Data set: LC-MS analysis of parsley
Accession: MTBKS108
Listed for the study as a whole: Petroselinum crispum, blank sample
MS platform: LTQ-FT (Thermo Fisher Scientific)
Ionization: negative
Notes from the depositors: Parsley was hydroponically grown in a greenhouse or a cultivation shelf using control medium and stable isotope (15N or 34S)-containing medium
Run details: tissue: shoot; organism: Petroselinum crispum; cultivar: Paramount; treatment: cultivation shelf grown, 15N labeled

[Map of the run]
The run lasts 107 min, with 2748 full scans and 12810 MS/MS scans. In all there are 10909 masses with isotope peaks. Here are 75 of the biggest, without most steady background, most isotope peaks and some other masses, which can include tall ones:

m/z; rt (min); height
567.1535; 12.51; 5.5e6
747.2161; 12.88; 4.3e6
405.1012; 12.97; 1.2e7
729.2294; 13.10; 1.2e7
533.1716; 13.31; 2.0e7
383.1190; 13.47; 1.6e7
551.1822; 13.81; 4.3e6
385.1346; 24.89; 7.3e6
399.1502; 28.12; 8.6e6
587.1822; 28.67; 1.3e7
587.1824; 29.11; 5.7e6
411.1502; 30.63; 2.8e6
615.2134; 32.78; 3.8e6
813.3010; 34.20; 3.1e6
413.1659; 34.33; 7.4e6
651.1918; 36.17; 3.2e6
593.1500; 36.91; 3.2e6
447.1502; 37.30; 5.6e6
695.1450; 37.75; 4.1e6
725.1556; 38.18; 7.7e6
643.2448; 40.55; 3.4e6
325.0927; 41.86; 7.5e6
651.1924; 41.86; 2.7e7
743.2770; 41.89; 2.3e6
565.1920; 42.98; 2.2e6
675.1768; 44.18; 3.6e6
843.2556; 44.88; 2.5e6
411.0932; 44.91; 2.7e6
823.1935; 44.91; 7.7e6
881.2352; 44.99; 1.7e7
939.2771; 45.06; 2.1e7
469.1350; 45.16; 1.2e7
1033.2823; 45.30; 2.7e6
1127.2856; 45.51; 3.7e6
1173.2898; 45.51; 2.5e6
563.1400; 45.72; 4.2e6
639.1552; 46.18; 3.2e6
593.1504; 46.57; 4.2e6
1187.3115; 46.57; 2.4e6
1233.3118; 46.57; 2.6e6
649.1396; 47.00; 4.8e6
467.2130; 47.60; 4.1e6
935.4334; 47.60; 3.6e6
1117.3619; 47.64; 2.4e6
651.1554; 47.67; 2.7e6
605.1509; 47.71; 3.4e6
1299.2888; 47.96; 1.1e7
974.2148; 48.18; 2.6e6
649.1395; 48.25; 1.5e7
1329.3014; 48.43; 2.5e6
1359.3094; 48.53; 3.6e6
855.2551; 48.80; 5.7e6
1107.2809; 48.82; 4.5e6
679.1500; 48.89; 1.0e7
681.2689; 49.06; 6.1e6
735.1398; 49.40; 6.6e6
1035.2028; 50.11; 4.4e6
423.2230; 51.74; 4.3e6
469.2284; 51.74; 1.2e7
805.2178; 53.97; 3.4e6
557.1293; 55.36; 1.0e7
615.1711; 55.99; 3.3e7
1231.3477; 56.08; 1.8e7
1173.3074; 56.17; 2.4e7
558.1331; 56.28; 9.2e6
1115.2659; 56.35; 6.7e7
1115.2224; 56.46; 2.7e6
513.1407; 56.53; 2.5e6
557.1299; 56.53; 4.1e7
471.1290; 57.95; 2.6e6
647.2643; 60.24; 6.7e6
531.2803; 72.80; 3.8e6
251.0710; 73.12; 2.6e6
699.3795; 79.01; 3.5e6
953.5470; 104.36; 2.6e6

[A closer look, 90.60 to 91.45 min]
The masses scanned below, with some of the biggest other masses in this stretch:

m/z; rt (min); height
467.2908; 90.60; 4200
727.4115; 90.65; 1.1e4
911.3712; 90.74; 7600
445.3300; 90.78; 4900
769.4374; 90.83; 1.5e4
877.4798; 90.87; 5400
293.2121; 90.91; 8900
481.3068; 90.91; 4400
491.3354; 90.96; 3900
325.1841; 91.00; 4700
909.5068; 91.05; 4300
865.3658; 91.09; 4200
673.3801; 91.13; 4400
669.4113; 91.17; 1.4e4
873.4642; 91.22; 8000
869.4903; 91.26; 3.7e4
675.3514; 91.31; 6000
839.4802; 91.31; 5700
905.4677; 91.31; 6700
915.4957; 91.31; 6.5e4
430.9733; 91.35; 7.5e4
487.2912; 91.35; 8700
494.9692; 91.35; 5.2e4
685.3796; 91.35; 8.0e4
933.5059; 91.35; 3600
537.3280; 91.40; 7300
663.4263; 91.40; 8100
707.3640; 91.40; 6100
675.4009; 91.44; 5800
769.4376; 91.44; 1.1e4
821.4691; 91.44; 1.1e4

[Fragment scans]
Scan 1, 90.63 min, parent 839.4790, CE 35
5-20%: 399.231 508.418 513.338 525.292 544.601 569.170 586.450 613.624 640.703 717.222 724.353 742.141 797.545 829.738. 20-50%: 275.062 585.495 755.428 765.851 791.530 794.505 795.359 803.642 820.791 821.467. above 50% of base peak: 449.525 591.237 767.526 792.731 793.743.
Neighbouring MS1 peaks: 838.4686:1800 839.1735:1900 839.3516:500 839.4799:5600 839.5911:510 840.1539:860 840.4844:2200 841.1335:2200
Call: Best ion formula, uncertain: C44H71O15-. Much of the strong signal is not assigned to this ion.

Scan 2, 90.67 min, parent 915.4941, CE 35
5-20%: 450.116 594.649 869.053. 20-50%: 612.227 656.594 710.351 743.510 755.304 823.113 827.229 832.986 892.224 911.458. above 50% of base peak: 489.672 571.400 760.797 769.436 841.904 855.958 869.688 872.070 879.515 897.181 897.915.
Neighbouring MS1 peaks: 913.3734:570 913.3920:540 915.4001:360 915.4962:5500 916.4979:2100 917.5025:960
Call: Best ion formula, uncertain: C46H75O18-. This ion alone may not settle the call. Much of the strong signal is not assigned to this ion.

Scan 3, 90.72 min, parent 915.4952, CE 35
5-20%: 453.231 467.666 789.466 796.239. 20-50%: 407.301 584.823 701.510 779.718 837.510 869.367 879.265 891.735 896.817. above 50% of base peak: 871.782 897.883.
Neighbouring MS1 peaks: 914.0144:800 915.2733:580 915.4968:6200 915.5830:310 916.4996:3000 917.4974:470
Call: Best ion formula, uncertain: C46H75O18-. This ion alone may not settle the call. Much of the strong signal is not assigned to this ion.

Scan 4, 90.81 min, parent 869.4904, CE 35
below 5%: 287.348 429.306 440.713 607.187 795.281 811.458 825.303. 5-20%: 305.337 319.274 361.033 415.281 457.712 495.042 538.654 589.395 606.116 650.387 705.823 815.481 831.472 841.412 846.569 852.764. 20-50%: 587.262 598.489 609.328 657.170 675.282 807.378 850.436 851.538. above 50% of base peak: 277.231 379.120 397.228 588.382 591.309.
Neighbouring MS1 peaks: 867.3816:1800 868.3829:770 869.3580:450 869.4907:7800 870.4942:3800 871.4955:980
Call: Appears at about the same time as scan 2, and together they fit one molecule, C45H74O16, as [M+HCOO]- there and [M-H]- here. That would make the ion C45H73O16-.

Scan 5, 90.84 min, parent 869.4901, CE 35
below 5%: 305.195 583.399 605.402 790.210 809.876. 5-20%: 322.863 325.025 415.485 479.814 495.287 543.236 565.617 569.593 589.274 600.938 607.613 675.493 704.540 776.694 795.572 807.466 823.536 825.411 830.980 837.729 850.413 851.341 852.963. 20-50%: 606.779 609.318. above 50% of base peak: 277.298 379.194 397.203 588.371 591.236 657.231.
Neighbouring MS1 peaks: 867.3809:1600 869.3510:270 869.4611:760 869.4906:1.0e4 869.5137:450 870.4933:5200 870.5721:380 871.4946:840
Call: Comes out with scan 2, and the two masses fit one molecule, C45H74O16, as [M+HCOO]- there and [M-H]- here. The ion is then C45H73O16-.

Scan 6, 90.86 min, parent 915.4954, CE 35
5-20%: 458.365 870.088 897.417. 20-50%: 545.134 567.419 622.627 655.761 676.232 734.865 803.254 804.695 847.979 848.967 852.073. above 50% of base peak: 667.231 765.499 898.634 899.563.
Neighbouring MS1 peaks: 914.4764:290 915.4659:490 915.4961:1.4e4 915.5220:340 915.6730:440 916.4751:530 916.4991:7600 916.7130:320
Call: Best ion formula, uncertain: C46H75O18-. This ion alone may not settle the call. Much of the strong signal is not assigned to this ion.

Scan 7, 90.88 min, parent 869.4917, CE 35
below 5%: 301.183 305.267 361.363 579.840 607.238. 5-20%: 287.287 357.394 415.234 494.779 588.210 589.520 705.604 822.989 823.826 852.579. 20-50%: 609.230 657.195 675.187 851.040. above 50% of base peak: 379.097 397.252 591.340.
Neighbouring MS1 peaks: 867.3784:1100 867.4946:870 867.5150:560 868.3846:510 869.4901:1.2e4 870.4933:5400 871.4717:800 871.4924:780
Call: This mass peaks at the same time as that of scan 2, and together they fit one molecule, C45H74O16, as [M+HCOO]- there and [M-H]- here. The ion is then C45H73O16-.

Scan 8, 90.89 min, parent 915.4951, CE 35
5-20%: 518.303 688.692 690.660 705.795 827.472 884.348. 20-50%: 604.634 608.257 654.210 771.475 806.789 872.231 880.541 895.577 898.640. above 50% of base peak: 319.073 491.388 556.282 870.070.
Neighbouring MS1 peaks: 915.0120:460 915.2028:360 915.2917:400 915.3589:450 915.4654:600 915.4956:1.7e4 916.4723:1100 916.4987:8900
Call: Best ion formula, uncertain: C46H75O18-. This ion alone may not settle the call. Much of the strong signal is not assigned to this ion.

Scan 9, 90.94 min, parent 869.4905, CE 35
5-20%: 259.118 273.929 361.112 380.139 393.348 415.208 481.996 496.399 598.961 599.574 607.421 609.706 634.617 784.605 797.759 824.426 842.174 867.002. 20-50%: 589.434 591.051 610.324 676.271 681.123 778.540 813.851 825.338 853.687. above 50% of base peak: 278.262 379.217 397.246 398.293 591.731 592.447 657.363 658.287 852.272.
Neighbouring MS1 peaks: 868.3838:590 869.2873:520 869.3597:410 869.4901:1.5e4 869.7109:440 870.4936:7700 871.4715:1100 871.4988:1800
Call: This mass peaks at the same time as that of scan 2, and the two masses fit one molecule, C45H74O16, as [M+HCOO]- there and [M-H]- here. That would make the ion C45H73O16-.

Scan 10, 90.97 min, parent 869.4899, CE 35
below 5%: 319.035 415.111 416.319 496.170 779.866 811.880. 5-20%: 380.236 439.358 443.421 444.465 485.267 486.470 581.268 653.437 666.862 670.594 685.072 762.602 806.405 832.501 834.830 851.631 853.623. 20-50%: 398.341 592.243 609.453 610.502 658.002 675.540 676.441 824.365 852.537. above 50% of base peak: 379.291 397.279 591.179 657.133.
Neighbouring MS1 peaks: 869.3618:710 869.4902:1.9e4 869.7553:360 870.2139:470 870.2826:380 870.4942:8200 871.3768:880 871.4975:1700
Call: This mass peaks at the same time as that of scan 2, and together they fit one molecule, C45H74O16, as [M+HCOO]- there and [M-H]- here. The ion is then C45H73O16-.

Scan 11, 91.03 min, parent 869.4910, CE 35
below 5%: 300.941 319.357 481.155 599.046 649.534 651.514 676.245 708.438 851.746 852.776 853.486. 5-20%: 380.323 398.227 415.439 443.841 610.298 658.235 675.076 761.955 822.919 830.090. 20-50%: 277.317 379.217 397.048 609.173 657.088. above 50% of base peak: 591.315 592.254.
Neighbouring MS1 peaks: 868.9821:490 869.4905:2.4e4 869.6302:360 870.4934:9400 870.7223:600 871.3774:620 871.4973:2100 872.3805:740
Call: This mass peaks at the same time as that of scan 2, and together they fit one molecule, C45H74O16, as [M+HCOO]- there and [M-H]- here. The ion is then C45H73O16-.

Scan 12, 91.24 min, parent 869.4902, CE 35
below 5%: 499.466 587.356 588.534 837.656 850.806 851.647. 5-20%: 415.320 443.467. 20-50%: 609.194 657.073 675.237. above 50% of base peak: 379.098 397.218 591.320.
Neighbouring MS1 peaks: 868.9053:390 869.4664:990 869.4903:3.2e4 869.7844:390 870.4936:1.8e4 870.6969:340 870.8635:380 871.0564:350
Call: This mass peaks at the same time as that of scan 2, and together they fit one molecule, C45H74O16, as [M+HCOO]- there and [M-H]- here. That would make the ion C45H73O16-.
Peak assignments:
  591.320 = C32H47O10-
  397.218 = C28H29O2-
  379.098 = C25H15O4-

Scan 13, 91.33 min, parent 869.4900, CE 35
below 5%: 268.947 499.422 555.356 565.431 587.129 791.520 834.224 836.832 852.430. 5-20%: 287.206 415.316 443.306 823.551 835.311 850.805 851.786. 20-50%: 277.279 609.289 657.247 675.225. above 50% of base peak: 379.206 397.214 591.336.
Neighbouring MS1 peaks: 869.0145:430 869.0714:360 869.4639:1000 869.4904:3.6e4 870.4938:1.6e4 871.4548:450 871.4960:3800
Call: This mass peaks at the same time as that of scan 2, and the two masses fit one molecule, C45H74O16, as [M+HCOO]- there and [M-H]- here. That would make the ion C45H73O16-.

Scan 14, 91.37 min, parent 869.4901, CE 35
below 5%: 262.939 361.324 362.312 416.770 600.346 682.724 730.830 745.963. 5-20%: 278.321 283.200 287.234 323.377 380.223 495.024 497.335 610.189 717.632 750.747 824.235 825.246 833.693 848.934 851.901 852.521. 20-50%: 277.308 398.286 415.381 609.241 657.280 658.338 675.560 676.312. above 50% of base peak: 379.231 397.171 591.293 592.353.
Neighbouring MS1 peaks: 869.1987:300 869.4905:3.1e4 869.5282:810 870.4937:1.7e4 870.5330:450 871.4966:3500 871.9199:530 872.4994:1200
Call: This mass peaks at the same time as that of scan 2, and the two masses fit one molecule, C45H74O16, as [M+HCOO]- there and [M-H]- here. So this ion is probably C45H73O16-.

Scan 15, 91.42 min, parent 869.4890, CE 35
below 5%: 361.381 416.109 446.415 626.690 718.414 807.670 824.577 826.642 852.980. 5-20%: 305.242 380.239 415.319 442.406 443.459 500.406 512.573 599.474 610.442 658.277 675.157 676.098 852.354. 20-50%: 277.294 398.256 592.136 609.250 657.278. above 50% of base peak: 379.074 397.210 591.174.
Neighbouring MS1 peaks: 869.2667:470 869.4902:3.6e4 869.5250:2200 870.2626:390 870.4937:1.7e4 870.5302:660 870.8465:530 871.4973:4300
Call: This mass peaks at the same time as that of scan 2, and the two masses fit one molecule, C45H74O16, as [M+HCOO]- there and [M-H]- here. The ion is then C45H73O16-.

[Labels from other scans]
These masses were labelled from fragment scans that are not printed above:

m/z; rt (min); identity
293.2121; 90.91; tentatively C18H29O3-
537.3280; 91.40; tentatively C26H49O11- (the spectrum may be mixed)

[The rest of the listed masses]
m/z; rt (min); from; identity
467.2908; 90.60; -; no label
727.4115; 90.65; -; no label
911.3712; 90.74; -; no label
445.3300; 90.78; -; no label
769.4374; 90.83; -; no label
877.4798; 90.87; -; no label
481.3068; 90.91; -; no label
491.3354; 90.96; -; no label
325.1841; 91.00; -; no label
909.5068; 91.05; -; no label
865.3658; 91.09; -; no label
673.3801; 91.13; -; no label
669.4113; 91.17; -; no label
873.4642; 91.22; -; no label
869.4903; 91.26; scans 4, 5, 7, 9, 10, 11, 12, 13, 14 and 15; tentatively C45H73O16- (the spectrum may be mixed), which with 915.4957 and 905.4677 fits [M-H]- of C45H74O16
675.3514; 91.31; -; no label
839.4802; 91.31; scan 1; tentatively C44H71O15- (the spectrum may be mixed)
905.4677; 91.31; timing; probably [M+Cl]- of the molecule that gives 869.4903 (tentatively C45H74O16)
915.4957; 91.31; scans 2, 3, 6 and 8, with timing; probably [M+HCOO]- of the molecule that gives 869.4903 (tentatively C45H74O16)
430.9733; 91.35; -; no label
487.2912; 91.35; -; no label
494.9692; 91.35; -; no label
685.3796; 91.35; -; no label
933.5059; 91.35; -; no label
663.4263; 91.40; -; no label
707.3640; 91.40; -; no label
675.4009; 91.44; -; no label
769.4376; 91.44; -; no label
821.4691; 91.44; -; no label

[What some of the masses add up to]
- At 91.26 min, 3 masses probably come from one molecule, C45H74O16: 869.4903 [M-H]-, 915.4957 [M+HCOO]- and 905.4677 [M+Cl]-.